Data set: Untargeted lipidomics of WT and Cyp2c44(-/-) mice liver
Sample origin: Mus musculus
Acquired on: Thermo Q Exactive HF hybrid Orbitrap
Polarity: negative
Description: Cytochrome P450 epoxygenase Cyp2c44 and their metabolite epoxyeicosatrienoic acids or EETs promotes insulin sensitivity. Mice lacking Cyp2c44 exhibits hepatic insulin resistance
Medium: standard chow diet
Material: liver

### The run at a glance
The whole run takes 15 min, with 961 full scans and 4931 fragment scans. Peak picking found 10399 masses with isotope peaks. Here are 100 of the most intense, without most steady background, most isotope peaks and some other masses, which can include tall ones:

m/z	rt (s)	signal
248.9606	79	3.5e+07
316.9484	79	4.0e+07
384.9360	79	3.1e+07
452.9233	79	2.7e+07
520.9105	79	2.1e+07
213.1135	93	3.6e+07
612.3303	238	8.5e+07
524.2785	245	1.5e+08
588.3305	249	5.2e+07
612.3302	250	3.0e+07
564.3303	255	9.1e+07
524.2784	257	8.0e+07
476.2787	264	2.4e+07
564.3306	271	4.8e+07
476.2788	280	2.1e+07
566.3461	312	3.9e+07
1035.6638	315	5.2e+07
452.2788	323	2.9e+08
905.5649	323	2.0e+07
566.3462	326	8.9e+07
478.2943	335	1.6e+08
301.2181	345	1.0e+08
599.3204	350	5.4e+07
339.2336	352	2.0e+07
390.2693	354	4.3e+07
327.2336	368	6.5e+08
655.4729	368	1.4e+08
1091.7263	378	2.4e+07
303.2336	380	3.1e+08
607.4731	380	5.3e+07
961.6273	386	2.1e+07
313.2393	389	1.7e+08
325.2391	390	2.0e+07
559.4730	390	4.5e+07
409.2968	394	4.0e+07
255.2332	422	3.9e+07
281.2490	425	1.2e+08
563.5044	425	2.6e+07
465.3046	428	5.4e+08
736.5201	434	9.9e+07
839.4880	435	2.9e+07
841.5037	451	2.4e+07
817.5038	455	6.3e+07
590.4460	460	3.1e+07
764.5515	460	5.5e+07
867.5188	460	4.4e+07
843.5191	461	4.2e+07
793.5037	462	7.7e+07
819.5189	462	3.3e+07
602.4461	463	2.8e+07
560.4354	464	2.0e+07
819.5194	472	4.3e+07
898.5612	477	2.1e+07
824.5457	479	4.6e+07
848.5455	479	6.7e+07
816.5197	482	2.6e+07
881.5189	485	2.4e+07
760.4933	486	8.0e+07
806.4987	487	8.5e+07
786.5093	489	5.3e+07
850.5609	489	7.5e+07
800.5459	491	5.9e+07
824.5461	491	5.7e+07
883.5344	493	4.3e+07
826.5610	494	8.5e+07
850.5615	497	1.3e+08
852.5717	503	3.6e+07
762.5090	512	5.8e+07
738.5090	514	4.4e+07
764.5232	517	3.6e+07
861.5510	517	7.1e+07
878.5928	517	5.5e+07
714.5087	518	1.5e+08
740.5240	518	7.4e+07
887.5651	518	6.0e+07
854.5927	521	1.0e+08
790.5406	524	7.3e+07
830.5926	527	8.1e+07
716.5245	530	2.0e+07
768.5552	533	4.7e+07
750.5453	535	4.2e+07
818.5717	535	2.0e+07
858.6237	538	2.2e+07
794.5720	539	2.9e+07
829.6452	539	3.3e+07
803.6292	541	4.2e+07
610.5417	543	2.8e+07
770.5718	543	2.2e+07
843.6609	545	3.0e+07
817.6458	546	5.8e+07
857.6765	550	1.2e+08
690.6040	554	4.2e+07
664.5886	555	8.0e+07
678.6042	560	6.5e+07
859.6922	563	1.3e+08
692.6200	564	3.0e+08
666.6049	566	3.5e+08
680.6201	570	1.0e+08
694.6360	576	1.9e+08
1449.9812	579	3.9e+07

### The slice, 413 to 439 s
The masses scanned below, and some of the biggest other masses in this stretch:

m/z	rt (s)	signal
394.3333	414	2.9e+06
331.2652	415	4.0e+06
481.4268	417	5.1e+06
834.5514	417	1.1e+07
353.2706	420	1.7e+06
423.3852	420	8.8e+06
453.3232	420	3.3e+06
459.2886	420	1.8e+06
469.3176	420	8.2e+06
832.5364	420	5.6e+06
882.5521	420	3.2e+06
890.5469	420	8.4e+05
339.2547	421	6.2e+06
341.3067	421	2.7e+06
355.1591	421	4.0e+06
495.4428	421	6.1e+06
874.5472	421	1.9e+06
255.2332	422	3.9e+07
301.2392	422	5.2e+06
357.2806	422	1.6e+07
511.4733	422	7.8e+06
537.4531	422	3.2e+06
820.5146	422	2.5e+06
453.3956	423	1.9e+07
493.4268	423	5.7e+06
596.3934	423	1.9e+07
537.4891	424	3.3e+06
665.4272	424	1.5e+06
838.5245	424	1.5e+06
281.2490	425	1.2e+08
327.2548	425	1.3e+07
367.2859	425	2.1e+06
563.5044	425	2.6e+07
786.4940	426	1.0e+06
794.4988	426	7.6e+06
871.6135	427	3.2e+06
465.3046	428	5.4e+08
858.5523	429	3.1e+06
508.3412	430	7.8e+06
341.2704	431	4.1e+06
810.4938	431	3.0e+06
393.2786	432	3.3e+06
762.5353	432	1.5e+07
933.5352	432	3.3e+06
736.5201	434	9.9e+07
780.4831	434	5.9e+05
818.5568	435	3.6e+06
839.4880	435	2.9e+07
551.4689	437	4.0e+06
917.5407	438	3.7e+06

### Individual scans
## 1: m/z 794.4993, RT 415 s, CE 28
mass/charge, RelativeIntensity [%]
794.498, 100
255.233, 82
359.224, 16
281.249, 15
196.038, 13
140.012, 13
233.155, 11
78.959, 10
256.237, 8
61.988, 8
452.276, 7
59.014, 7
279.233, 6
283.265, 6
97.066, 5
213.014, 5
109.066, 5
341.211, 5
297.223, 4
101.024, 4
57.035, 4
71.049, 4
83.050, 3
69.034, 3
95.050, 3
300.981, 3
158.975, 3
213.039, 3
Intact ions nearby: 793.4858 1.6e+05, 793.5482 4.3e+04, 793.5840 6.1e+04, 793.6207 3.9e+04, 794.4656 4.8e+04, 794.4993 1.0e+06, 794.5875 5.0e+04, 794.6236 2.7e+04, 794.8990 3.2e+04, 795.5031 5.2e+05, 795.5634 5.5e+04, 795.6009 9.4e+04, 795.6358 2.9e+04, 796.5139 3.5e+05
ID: Likely formula C43H74NO10P ([M-H]-, ion C43H73NO10P-). Class: Glycerophospholipids.

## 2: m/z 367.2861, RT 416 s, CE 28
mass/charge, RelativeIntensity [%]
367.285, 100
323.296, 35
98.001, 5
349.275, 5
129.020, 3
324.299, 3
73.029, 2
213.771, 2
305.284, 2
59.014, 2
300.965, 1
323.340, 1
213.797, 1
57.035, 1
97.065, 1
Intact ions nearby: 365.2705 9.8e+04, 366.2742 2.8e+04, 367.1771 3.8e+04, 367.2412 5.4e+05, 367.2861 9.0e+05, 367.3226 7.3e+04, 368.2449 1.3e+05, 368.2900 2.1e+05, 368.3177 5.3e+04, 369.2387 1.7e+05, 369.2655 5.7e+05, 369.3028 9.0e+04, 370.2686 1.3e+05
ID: Neutral losses: H2O to 349.275, CO2 to 323.296. A weak lead: FA 22:2;O2, C22H40O4, [M-H]-.

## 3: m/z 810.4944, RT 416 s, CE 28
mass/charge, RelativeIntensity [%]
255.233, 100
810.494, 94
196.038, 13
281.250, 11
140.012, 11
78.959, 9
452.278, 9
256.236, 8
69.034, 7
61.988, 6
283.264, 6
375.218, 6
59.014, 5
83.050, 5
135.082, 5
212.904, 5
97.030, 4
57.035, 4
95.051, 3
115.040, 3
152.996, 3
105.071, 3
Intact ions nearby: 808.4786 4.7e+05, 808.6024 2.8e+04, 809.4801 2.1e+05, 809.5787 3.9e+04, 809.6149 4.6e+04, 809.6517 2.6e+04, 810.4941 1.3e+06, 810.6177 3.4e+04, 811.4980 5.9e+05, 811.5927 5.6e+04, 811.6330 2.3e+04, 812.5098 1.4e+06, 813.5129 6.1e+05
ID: A weak lead: PE 38:6;O3, C43H74NO11P, [M-H]-.

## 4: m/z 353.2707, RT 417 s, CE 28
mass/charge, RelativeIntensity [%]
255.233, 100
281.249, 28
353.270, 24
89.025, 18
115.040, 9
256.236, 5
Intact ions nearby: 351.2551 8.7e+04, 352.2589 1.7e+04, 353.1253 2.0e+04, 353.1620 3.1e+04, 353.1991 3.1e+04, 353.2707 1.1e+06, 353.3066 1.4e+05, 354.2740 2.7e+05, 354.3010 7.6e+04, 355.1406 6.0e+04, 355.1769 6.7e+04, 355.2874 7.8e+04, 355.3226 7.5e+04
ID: Ion formula probably C21H37O4-. Class: Fatty Acyls.

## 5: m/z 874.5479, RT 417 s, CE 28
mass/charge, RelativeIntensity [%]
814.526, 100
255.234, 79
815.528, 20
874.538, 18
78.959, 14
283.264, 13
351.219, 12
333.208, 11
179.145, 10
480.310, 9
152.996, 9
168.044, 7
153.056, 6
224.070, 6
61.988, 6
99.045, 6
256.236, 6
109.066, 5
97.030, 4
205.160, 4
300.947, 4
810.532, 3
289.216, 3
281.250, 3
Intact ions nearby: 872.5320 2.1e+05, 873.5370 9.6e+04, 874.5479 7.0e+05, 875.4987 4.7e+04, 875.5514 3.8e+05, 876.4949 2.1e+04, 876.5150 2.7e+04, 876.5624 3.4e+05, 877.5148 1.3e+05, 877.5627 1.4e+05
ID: Neutral losses: C2H4O2 to 814.526. Ion formula probably C45H81NO13P-.

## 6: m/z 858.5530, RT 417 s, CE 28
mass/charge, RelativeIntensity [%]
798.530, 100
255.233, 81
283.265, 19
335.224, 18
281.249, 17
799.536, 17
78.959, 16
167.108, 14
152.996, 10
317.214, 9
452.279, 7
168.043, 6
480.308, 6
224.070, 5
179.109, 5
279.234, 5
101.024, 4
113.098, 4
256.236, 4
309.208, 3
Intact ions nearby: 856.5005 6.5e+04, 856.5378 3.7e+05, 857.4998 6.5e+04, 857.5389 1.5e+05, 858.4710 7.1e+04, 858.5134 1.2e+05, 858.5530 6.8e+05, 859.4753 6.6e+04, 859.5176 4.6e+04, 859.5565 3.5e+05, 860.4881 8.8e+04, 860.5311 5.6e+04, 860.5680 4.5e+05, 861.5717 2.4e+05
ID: Neutral losses: C2H4O2 to 798.530. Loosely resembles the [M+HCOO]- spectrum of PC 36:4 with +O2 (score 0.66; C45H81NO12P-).

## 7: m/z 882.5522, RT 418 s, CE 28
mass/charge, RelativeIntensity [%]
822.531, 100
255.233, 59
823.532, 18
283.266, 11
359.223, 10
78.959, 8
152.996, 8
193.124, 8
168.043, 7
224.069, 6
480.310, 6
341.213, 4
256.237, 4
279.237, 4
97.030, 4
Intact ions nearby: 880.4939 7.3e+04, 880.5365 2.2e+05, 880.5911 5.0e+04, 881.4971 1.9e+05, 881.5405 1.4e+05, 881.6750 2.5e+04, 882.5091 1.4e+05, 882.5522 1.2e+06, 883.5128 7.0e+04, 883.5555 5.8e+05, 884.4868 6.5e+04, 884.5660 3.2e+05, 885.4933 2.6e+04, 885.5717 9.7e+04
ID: Neutral losses: C2H4O2 to 822.531. A weak lead: PC 38:6;O2, C46H80NO10P, [M+HCOO]-.

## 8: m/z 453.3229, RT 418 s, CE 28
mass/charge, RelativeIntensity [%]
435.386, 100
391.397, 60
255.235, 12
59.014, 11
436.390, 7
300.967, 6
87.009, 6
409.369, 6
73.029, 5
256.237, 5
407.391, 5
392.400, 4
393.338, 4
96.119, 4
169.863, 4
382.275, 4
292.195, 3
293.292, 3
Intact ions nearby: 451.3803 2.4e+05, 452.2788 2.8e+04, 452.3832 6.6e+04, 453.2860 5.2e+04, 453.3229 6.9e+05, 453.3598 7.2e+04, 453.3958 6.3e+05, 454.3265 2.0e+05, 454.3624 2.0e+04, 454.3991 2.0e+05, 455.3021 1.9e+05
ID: Small ions: 87.009 C3H3O3-, 59.014 C2H3O2-. The spectrum may be mixed.

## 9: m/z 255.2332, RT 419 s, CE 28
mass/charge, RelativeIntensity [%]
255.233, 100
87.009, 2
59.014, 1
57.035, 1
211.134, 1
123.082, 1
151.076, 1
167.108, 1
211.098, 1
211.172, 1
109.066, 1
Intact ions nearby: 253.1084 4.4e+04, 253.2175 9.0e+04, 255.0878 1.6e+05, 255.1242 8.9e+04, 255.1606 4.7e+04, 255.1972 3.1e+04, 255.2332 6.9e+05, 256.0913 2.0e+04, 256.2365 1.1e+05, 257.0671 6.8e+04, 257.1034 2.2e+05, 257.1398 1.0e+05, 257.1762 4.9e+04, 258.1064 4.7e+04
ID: Likely formula C16H32O2 ([M-H]-, ion C16H31O2-).

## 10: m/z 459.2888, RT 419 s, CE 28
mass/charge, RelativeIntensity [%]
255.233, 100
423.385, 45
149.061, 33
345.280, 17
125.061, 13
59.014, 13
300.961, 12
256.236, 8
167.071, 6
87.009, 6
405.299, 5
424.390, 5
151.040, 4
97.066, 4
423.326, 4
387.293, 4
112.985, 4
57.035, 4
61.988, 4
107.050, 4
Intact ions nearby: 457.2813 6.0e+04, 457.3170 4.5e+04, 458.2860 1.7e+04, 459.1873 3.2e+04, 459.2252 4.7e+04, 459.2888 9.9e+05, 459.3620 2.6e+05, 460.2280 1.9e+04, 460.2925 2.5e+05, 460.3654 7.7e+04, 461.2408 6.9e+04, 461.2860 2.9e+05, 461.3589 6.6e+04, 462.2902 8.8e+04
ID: Small ions: 125.061 C7H9O2-, 87.009 C3H3O3-, 59.014 C2H3O2-.

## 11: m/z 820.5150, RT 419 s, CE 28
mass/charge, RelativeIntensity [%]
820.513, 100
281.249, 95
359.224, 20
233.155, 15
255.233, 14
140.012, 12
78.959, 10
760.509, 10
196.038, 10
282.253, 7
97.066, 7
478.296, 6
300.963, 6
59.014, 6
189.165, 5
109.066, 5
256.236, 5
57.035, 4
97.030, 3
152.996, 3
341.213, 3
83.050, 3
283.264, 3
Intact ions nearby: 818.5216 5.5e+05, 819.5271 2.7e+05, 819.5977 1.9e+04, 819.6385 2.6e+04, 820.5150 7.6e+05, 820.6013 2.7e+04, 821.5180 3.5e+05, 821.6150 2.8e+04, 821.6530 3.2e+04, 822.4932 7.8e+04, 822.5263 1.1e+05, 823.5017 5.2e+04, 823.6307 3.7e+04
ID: Likely the lipid PE 40:7;O2 (C45H76NO10P, [M-H]-).

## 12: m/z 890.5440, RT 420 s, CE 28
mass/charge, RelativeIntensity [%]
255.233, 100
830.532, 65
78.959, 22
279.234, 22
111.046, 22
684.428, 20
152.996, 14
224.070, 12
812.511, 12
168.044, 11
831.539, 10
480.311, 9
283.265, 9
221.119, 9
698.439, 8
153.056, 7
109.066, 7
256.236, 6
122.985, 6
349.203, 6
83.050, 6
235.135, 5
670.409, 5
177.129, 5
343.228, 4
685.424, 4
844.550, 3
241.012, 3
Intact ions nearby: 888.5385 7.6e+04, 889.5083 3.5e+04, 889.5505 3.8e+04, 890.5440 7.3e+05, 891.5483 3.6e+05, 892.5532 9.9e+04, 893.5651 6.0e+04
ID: Small ions: 153.056 C8H9O3-, 111.046 C6H7O2-, 109.066 C7H9O-, 83.050 C5H7O-.

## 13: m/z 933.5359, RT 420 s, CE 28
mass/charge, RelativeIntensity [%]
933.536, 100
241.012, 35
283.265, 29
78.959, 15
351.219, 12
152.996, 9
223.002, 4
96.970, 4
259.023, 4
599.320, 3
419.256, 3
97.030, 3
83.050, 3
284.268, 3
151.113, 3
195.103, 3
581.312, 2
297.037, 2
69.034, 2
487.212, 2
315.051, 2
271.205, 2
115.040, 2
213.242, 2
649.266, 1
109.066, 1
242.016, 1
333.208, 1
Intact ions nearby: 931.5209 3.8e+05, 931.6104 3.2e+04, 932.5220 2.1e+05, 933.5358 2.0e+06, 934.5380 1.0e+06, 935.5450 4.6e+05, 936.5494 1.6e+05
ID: Likely the lipid PI 38:4;O3 (C47H83O16P, [M-H]-).

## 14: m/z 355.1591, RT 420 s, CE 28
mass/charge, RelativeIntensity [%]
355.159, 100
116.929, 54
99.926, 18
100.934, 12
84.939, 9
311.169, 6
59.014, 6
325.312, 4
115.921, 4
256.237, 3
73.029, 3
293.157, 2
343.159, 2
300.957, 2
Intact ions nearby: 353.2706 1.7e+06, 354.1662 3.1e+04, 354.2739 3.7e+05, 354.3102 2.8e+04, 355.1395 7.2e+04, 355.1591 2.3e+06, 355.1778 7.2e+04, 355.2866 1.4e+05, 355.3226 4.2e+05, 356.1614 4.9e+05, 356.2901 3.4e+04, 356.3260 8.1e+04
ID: Neutral losses: CO2 to 311.169. Small ions: 59.014 C2H3O2-.

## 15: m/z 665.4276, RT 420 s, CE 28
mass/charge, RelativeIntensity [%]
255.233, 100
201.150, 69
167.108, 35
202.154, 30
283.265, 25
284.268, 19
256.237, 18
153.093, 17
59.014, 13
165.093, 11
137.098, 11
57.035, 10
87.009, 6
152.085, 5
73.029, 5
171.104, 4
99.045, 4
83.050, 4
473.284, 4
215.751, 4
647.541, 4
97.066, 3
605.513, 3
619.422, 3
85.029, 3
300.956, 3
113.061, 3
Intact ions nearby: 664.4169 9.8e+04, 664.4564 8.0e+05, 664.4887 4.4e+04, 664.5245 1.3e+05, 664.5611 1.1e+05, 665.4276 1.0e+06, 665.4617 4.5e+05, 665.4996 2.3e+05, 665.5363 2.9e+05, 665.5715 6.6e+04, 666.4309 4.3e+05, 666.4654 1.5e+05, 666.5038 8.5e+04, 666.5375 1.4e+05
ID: Small ions: 165.093 C10H13O2-, 153.093 C9H13O2-, 137.098 C9H13O-, 59.014 C2H3O2-, 57.035 C3H5O-. Ranked ion formulas (unconfirmed): C37H61O10- 0.90.

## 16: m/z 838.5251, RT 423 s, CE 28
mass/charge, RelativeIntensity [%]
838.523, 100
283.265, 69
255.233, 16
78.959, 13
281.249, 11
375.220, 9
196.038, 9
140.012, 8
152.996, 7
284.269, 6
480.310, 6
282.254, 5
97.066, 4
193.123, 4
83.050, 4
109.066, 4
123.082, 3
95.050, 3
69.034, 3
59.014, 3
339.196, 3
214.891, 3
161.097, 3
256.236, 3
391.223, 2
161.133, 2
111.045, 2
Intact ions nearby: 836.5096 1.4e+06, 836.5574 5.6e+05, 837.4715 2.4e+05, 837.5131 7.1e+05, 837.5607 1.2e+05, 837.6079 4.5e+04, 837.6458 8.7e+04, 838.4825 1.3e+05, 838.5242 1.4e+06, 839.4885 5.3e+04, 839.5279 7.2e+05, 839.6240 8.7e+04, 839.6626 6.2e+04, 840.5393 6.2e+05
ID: Ion formula probably C45H77NO11P-. This scan alone may not settle the call.

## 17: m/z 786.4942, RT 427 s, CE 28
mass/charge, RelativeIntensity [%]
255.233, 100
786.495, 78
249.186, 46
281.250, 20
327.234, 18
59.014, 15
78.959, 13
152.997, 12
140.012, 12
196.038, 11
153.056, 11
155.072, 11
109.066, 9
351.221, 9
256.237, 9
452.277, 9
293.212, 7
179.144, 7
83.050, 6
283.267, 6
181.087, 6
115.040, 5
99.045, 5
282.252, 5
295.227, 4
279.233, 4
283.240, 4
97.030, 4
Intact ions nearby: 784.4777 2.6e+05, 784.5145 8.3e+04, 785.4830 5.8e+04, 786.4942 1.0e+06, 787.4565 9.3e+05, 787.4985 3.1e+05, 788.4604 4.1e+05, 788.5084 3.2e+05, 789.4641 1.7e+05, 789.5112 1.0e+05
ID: Ion formula probably C41H73NO11P-.
Structure candidates for C41H74NO11P [M-H]-, most likely first: 0.05 CCCCCCCCCCCCCCCC(=O)OCC(COP(=O)(O)OCCN)OC(=O)CCCC=CCC1C2CC(OO2)C1C=CC(O)CCCCC; 0.03 CCCCCCCCCCCCCCCC(=O)OCC(COP(=O)(O)OCCN)OC(=O)CCCC=CCC1C(=O)CC(O)C1C=CC(O)CCCCC; 0.92 something else

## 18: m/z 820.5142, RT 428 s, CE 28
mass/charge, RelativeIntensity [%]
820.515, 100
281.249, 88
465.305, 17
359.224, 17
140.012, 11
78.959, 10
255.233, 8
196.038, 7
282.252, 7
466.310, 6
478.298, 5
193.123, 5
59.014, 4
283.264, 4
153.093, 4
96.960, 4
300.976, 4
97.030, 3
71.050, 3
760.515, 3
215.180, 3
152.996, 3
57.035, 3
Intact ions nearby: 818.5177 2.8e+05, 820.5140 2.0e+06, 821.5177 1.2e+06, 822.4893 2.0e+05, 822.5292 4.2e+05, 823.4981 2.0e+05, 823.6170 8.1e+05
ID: Likely the lipid PE 40:7;O2 (C45H76NO10P, [M-H]-).

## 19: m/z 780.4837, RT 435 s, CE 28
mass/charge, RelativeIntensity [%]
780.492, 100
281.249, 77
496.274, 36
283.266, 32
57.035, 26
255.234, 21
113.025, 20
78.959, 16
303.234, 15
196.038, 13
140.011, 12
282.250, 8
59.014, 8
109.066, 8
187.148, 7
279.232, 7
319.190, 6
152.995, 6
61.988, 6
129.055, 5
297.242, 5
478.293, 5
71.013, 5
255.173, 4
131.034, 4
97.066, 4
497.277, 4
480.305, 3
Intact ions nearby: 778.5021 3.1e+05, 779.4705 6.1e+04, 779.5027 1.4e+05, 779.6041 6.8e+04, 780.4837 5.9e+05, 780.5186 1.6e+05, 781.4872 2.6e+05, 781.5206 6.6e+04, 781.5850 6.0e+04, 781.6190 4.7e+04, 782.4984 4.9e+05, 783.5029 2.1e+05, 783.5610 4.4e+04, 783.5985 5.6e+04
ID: Small ions: 113.025 C5H5O3-, 59.014 C2H3O2-, 57.035 C3H5O-.

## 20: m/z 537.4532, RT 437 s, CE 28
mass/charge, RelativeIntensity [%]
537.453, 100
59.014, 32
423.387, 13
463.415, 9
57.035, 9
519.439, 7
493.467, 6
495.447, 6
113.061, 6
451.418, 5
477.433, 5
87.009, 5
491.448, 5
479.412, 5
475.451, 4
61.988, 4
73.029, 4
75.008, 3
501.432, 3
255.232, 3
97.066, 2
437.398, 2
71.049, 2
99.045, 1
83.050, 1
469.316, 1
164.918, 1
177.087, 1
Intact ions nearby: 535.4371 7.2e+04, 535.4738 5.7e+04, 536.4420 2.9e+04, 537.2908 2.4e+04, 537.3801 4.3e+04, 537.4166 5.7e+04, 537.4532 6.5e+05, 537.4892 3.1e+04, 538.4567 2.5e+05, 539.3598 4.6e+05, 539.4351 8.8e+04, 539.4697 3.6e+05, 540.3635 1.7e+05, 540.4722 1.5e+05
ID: Composition C33H61O5-; not identified further.

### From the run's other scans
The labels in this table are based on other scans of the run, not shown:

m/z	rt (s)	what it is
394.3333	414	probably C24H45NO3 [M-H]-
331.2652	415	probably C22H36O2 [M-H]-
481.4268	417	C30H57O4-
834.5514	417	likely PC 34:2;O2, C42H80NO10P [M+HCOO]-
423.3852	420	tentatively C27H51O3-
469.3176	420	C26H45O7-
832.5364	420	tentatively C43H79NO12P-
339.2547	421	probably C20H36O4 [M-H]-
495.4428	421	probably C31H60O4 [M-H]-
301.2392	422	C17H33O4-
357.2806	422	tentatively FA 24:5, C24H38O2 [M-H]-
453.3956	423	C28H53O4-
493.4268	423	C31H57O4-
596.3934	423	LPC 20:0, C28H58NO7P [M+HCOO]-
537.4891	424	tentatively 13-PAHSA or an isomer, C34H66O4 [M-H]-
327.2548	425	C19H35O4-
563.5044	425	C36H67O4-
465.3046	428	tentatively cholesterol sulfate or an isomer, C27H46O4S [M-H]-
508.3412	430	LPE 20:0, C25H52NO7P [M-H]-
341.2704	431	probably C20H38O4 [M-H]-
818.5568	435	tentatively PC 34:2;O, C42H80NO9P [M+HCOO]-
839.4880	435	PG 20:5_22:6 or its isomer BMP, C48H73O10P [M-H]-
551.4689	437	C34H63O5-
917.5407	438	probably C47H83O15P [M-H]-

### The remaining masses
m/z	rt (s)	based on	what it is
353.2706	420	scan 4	tentatively C21H37O4-
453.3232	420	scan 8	not assigned
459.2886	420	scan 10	not assigned
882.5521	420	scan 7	tentatively PC 38:6;O2, C46H80NO10P [M+HCOO]-
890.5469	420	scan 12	not assigned
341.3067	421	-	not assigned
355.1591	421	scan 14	not assigned
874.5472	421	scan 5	tentatively C45H81NO13P-
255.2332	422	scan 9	probably C16H32O2 [M-H]-
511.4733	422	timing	probably [2M-H]- of the molecule that gives 255.2332 (C16H32O2)
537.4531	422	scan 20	C33H61O5-
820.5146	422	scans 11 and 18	likely PE 40:7;O2, C45H76NO10P [M-H]-
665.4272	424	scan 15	not assigned
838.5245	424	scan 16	tentatively C45H77NO11P-
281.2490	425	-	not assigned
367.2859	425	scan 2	tentatively FA 22:2;O2, C22H40O4 [M-H]-
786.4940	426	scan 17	tentatively C41H73NO11P-
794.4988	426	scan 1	probably C43H74NO10P [M-H]-
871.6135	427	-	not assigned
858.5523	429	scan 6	not assigned
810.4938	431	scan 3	tentatively PE 38:6;O3, C43H74NO11P [M-H]-
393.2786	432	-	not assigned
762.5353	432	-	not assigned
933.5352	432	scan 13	likely PI 38:4;O3, C47H83O16P [M-H]-
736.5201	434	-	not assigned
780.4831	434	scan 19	not assigned

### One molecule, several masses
- At 422 s, 2 masses probably come from one molecule, C16H32O2: 255.2332 [M-H]- and 511.4733 [2M-H]-.